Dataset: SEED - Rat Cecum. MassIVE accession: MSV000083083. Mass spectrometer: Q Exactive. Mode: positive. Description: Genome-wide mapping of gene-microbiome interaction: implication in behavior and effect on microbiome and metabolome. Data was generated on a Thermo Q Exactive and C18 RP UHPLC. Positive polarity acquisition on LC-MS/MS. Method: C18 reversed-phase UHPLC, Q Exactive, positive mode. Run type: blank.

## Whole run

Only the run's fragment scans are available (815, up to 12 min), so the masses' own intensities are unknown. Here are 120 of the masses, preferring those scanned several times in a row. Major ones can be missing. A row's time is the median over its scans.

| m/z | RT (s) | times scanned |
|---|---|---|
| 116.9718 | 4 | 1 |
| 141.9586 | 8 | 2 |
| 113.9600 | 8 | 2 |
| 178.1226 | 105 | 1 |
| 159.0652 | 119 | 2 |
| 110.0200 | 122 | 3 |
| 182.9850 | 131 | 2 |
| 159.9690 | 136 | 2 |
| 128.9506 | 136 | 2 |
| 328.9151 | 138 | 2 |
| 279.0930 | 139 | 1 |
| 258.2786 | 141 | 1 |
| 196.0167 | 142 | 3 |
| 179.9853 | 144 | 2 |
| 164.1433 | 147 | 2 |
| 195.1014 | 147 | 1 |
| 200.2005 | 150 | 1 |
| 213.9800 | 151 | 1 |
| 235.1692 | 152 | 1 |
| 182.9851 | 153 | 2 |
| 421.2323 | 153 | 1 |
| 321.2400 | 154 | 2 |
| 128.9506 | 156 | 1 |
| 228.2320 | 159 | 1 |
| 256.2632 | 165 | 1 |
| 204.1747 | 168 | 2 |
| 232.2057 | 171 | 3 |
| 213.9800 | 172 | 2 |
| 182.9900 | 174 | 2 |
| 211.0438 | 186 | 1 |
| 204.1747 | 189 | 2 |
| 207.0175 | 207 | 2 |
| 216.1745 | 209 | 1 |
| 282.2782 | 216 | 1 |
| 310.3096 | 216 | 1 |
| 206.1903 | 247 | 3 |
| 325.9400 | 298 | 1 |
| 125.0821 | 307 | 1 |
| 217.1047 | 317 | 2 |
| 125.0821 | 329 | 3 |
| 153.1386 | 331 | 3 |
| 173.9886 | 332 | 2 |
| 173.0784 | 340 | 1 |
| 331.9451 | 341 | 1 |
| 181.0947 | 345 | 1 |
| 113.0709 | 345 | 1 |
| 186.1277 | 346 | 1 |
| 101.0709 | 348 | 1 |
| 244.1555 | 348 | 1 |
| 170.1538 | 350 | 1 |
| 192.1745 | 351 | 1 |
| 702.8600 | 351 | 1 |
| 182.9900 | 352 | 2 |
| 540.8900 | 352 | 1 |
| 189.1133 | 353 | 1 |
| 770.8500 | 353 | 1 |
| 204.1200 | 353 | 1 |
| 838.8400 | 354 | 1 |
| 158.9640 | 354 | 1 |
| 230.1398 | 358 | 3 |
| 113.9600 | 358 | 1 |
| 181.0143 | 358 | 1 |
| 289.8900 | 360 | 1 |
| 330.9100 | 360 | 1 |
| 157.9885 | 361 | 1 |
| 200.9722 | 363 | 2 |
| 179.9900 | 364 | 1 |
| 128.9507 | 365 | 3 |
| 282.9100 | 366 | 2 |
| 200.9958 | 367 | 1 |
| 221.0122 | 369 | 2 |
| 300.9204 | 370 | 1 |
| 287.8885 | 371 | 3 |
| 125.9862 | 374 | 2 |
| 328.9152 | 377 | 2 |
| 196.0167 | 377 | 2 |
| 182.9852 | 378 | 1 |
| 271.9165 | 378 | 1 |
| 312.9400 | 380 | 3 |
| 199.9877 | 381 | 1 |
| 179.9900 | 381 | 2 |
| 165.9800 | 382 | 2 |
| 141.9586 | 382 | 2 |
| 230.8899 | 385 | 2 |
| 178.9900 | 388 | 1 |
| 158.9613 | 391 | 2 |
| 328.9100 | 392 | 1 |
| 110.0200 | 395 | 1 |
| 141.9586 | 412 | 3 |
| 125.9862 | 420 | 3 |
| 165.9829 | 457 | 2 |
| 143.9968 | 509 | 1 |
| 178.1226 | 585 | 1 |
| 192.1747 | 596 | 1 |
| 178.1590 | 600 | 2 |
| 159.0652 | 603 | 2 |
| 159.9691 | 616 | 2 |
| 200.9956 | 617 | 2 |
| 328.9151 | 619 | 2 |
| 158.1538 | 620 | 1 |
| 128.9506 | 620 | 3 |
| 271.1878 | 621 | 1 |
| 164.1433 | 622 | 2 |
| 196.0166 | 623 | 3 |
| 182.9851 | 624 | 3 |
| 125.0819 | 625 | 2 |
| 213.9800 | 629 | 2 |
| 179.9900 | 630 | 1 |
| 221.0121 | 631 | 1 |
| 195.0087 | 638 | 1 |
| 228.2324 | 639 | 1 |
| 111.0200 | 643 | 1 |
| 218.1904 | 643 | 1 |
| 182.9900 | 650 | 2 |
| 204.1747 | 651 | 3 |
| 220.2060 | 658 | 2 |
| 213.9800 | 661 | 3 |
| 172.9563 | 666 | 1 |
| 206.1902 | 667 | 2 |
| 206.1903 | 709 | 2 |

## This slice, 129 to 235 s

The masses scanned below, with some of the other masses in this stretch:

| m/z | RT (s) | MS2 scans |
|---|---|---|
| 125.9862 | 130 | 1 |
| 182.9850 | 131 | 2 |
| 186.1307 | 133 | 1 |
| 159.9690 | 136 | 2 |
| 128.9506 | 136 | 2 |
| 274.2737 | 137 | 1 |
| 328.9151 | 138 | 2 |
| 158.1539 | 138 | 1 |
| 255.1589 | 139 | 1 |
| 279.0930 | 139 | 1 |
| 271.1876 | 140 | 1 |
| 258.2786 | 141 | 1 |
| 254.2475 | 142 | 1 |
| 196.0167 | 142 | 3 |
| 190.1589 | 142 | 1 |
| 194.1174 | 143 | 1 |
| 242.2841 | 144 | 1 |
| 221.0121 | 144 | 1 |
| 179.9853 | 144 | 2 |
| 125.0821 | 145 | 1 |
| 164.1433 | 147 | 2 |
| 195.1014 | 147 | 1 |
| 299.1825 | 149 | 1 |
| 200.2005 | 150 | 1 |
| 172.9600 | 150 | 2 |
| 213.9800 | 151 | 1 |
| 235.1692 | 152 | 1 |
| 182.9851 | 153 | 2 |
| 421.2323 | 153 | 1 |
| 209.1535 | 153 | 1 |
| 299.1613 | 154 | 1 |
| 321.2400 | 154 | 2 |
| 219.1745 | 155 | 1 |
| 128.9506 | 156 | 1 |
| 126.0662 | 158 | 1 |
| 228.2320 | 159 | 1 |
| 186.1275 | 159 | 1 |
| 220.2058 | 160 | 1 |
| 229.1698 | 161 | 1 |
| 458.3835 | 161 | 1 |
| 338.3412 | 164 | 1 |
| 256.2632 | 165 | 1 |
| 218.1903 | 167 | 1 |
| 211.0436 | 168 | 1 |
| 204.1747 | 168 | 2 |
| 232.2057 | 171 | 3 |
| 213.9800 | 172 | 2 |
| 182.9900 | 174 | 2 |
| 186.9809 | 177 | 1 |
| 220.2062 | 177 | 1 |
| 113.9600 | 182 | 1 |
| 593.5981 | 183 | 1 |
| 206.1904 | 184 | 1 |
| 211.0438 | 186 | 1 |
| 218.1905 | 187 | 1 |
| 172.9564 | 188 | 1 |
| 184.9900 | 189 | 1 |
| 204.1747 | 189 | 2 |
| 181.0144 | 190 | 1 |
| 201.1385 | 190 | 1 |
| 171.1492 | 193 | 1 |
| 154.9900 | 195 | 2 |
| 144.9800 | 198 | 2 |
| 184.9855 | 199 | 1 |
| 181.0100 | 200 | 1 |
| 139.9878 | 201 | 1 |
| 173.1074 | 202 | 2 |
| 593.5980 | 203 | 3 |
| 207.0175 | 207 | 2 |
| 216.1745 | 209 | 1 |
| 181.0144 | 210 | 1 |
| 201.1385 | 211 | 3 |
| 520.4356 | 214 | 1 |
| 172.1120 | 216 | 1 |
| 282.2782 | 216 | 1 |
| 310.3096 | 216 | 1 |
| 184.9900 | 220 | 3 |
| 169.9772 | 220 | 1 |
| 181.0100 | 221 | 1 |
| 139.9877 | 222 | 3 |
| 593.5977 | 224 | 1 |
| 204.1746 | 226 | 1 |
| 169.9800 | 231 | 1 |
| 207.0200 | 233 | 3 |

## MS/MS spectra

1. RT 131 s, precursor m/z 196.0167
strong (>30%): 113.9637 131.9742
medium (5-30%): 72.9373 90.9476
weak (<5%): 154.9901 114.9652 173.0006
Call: Reads as inorganic or metal-containing ion.

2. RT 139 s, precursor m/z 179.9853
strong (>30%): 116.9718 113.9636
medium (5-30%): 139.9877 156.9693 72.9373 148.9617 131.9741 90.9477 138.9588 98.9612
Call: Reads as iron adduct ion (FeC5H6N3O+).

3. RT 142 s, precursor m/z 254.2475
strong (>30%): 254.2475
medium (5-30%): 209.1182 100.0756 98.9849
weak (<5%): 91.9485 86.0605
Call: Ion formula probably C16H32NO+.

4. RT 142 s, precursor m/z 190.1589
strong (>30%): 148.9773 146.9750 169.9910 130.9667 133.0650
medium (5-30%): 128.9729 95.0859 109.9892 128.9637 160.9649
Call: Composition C13H20N+; not identified further. This scan alone may not settle the call. Much of the strong signal is not assigned to this ion.

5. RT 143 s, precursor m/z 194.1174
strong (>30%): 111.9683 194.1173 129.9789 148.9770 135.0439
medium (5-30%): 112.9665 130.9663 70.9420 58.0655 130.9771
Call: Ion C11H16NO2+, likely [M]+ of C11H16NO2; structure open. Much of the strong signal is not assigned to this ion.

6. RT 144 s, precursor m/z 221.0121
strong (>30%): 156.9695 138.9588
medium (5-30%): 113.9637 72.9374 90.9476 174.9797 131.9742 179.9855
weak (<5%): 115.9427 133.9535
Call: Reads as inorganic or metal-containing ion.

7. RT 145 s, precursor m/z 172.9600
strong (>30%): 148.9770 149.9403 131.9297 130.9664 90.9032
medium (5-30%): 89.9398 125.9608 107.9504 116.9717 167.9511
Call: Reads as inorganic or metal-containing ion.

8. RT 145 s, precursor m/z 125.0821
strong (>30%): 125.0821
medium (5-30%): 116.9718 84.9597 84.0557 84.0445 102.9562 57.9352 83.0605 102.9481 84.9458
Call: Formula: undetermined. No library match.

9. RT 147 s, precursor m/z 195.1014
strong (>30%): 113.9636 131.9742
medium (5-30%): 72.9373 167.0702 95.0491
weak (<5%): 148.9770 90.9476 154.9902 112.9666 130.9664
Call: Ion formula probably C11H15O3+. Much of the strong signal is not assigned to this ion.

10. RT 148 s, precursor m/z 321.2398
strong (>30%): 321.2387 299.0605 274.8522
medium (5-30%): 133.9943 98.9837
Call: Reads as siloxane background ion.

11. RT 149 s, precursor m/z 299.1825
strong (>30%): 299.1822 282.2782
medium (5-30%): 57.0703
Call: Composition C14H28NaO5+; not identified further. This ion alone may not settle the call.

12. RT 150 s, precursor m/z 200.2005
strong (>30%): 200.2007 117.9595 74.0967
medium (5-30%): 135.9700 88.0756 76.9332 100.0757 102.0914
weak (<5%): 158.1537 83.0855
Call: Ion C12H26NO+, likely [M+H]+ of C12H25NO; structure open.

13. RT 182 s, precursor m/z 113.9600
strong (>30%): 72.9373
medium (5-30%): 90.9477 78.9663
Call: Reads as inorganic or metal-containing ion. This scan alone may not settle the call.

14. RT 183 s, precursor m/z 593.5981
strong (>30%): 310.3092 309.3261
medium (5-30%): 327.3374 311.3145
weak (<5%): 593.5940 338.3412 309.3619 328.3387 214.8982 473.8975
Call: [M+H]+ of C38H76N2O2; a weak lead is CCCCCCCCCCCCCCCCCC(=O)NCCNC(=O)CCCCCCCCCCCCCCCCC or something close to it. Likely class: Fatty Acyls.
Ranked candidates for C38H76N2O2 [M+H]+:
  CCCCCCCCCCCCCCCCCC(=O)NCCNC(=O)CCCCCCCCCCCCCCCCC 49%
  not listed 51%
Peak formulas, by exact mass:
  309.3261 C20H41N2+
  310.3092 C20H40NO+
  327.3374 C20H43N2O+
  593.5940 precursor

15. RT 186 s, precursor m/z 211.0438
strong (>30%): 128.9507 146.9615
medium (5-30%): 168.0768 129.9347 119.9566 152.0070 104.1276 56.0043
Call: Reads as inorganic or metal-containing ion.

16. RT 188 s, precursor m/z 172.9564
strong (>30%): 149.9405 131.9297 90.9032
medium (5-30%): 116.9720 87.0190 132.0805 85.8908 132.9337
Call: Reads as inorganic or metal-containing ion.

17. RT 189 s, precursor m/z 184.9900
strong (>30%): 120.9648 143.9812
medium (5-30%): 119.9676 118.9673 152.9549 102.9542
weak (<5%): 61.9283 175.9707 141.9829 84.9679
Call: Reads as inorganic or metal-containing ion.

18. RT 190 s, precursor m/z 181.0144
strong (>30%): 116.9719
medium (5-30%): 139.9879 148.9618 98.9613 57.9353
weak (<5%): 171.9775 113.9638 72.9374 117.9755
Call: Reads as inorganic or metal-containing ion.

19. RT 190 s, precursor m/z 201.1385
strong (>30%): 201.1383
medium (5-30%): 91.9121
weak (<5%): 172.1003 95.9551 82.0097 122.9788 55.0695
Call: Composition C13H17N2+; not identified further. This scan alone may not settle the call.

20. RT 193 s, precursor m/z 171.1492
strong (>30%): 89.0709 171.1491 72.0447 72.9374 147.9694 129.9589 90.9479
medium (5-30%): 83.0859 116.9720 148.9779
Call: Composition C9H19N2O+; not identified further. This scan alone may not settle the call.

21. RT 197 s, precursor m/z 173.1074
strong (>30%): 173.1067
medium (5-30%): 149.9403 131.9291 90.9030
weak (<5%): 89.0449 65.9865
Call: Reads as inorganic or metal-containing ion. This scan alone may not settle the call.

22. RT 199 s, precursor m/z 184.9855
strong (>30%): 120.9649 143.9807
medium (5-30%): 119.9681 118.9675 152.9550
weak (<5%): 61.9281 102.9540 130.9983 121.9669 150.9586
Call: Reads as inorganic or metal-containing ion.

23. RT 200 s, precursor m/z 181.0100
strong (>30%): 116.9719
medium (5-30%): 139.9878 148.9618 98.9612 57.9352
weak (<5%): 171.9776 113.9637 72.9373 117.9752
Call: Reads as inorganic or metal-containing ion.

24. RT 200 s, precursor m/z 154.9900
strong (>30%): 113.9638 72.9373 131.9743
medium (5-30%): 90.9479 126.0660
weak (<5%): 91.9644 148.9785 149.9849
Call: Reads as inorganic or metal-containing ion.

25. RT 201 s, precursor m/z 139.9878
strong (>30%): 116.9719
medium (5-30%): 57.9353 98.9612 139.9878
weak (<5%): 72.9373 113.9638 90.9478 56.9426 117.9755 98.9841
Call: Reads as inorganic or metal-containing ion.

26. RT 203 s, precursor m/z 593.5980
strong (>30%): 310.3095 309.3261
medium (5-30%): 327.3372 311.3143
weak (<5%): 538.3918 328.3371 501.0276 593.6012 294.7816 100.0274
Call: [M+H]+ of C38H76N2O2; a weak lead is CCCCCCCCCCCCCCCCCC(=O)NCCNC(=O)CCCCCCCCCCCCCCCCC or something close to it. Likely class: Fatty Acyls.
Ranked candidates for C38H76N2O2 [M+H]+:
  CCCCCCCCCCCCCCCCCC(=O)NCCNC(=O)CCCCCCCCCCCCCCCCC 49%
  not listed 51%
Peak formulas, by exact mass:
  309.3261 C20H41N2+
  310.3095 C20H40NO+
  327.3372 C20H43N2O+
  593.6012 precursor

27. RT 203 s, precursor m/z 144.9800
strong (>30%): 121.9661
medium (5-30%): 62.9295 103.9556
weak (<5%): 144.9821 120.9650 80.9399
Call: Reads as inorganic or metal-containing ion. This scan alone may not settle the call.

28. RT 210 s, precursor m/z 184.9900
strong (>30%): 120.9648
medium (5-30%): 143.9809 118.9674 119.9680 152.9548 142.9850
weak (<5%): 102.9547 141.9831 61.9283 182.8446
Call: Reads as inorganic or metal-containing ion.

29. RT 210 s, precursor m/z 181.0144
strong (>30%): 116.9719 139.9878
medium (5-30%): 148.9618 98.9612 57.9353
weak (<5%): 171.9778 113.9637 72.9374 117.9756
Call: Reads as inorganic or metal-containing ion.

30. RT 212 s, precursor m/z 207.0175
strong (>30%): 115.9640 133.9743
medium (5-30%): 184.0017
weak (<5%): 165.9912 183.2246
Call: Reads as inorganic or metal-containing ion.

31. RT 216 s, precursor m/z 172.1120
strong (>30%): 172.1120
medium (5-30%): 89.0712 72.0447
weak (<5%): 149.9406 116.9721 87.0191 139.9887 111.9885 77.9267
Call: Formula: undetermined. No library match.

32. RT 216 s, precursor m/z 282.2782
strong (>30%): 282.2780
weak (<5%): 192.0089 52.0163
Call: Ion formula probably C18H36NO+. This scan alone may not settle the call.

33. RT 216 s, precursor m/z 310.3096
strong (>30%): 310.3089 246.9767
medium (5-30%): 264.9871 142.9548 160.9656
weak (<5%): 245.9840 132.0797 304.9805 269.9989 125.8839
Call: Composition C20H40NO+; not identified further. May be an in-source fragment.

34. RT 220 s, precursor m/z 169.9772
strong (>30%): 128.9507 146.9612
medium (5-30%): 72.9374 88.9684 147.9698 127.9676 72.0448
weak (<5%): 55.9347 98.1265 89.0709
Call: Reads as inorganic or metal-containing ion.

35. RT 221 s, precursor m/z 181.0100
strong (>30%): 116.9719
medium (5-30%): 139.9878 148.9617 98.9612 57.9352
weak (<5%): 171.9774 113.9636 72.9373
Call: Reads as inorganic or metal-containing ion.

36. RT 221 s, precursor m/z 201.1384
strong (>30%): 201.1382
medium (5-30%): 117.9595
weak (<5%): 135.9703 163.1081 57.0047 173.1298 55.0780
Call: Ion formula probably C13H17N2+.

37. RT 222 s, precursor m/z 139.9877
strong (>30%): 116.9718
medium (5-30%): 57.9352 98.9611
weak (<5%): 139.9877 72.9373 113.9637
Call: Reads as inorganic or metal-containing ion.

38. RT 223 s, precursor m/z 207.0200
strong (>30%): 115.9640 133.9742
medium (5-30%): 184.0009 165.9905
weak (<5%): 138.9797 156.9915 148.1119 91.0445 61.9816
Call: Reads as inorganic or metal-containing ion. This scan alone may not settle the call.

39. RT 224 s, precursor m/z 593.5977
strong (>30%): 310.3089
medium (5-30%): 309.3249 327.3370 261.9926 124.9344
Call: [M+H]+ of C38H76N2O2; a weak lead is CCCCCCCCCCCCCCCCCC(=O)NCCNC(=O)CCCCCCCCCCCCCCCCC or something close to it. Likely class: Fatty Acyls.
Ranked candidates for C38H76N2O2 [M+H]+:
  CCCCCCCCCCCCCCCCCC(=O)NCCNC(=O)CCCCCCCCCCCCCCCCC 49%
  not listed 51%
Peak formulas, by exact mass:
  309.3249 C20H41N2+
  310.3089 C20H40NO+
  327.3370 C20H43N2O+

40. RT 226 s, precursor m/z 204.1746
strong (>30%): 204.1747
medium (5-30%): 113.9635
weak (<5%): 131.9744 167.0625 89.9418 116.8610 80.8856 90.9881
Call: Ion formula probably C14H22N+. This scan alone may not settle the call.

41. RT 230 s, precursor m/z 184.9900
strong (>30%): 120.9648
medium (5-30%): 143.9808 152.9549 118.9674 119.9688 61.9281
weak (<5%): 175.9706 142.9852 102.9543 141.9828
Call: Reads as inorganic or metal-containing ion.

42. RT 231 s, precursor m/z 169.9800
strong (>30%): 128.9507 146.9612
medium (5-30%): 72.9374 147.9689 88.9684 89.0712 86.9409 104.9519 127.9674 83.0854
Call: Reads as inorganic or metal-containing ion.

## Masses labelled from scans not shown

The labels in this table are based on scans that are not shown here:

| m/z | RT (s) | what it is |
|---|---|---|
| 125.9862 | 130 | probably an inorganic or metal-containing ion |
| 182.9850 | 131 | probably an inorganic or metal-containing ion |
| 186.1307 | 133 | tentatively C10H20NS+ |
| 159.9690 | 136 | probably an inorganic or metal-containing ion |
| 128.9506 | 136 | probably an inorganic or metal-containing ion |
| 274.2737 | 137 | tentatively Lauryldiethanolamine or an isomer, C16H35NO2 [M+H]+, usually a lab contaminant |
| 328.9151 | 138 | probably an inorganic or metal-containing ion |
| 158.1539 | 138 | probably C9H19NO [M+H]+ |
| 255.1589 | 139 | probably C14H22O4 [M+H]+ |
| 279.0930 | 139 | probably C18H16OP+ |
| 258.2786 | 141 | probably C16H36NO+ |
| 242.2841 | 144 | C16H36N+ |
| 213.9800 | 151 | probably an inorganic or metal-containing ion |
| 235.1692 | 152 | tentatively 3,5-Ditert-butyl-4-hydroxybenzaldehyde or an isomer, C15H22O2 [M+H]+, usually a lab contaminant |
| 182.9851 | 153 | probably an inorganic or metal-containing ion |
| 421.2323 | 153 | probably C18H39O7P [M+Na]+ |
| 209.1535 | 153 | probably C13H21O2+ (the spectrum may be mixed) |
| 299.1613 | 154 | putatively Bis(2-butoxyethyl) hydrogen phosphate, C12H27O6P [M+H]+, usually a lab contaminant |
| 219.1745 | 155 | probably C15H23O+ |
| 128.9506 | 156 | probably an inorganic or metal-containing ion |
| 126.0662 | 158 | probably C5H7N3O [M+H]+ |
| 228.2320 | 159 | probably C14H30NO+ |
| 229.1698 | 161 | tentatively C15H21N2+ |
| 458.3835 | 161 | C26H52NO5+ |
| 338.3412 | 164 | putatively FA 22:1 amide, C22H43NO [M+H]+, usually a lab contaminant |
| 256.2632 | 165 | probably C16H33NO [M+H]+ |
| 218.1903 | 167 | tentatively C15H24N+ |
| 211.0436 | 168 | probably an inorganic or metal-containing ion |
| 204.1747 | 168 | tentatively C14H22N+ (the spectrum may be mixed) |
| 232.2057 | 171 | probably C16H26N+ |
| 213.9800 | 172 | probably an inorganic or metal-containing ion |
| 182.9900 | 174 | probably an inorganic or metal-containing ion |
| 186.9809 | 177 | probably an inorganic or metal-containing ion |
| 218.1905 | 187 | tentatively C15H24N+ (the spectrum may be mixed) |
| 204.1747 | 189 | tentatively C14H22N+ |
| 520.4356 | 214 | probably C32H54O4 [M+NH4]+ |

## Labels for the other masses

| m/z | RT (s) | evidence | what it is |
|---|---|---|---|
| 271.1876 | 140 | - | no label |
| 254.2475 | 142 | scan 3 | tentatively C16H32NO+ |
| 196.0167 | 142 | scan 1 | probably an inorganic or metal-containing ion |
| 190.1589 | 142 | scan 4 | probably C13H20N+ (the spectrum may be mixed) |
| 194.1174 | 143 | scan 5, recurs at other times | probably C11H16NO2 [M]+ (the spectrum may be mixed) (perhaps background, or a peak's tail) |
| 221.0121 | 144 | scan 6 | probably an inorganic or metal-containing ion |
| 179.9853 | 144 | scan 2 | probably an iron adduct ion |
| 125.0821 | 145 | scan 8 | no label |
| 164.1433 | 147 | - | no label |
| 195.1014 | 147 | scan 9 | tentatively C11H15O3+ (the spectrum may be mixed) |
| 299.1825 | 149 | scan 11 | probably C14H28NaO5+ |
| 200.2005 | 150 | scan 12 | probably C12H25NO [M+H]+ |
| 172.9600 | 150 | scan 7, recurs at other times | probably an inorganic or metal-containing ion (perhaps background, or a peak's tail) |
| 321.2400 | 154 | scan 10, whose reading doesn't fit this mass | no label |
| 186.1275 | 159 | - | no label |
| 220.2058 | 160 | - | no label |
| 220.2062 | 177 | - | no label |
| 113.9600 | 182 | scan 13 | probably an inorganic or metal-containing ion |
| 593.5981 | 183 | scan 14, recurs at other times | tentatively CCCCCCCCCCCCCCCCCC(=O)NCCNC(=O)CCCCCCCCCCCCCCCCC or an isomer, C38H76N2O2 [M+H]+, usually a lab contaminant (perhaps background, or a peak's tail) |
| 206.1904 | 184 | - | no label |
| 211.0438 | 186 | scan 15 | probably an inorganic or metal-containing ion |
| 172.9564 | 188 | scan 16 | probably an inorganic or metal-containing ion |
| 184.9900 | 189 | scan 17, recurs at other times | probably an inorganic or metal-containing ion (perhaps background, or a peak's tail) |
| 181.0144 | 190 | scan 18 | probably an inorganic or metal-containing ion |
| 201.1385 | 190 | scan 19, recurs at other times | probably C13H17N2+ (perhaps background, or a peak's tail) |
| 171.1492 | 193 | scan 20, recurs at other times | probably C9H19N2O+ (perhaps background, or a peak's tail) |
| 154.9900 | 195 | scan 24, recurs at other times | probably an inorganic or metal-containing ion (perhaps background, or a peak's tail) |
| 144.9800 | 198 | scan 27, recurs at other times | probably an inorganic or metal-containing ion (perhaps background, or a peak's tail) |
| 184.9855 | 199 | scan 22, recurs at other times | probably an inorganic or metal-containing ion (perhaps background, or a peak's tail) |
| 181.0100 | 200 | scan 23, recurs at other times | probably an inorganic or metal-containing ion (perhaps background, or a peak's tail) |
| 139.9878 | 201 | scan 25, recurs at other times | probably an inorganic or metal-containing ion (perhaps background, or a peak's tail) |
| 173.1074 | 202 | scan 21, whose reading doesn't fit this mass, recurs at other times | no label (perhaps background, or a peak's tail) |
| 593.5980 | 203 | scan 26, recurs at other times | tentatively CCCCCCCCCCCCCCCCCC(=O)NCCNC(=O)CCCCCCCCCCCCCCCCC or an isomer, C38H76N2O2 [M+H]+, usually a lab contaminant (perhaps background, or a peak's tail) |
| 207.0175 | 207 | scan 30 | probably an inorganic or metal-containing ion |
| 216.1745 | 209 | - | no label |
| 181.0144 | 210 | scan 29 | probably an inorganic or metal-containing ion |
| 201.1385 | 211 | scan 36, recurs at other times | tentatively C13H17N2+ (perhaps background, or a peak's tail) |
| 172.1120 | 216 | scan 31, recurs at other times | no label (perhaps background, or a peak's tail) |
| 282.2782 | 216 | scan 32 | tentatively C18H36NO+ |
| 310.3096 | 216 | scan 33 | probably C20H40NO+ |
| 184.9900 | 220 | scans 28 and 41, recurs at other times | probably an inorganic or metal-containing ion (perhaps background, or a peak's tail) |
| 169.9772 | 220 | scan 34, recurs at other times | probably an inorganic or metal-containing ion (perhaps background, or a peak's tail) |
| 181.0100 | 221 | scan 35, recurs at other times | probably an inorganic or metal-containing ion (perhaps background, or a peak's tail) |
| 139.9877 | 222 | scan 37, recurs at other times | probably an inorganic or metal-containing ion (perhaps background, or a peak's tail) |
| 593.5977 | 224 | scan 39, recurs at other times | tentatively CCCCCCCCCCCCCCCCCC(=O)NCCNC(=O)CCCCCCCCCCCCCCCCC or an isomer, C38H76N2O2 [M+H]+, usually a lab contaminant (perhaps background, or a peak's tail) |
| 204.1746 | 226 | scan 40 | tentatively C14H22N+ |
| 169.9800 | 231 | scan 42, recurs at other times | probably an inorganic or metal-containing ion (perhaps background, or a peak's tail) |
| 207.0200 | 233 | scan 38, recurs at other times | probably an inorganic or metal-containing ion (perhaps background, or a peak's tail) |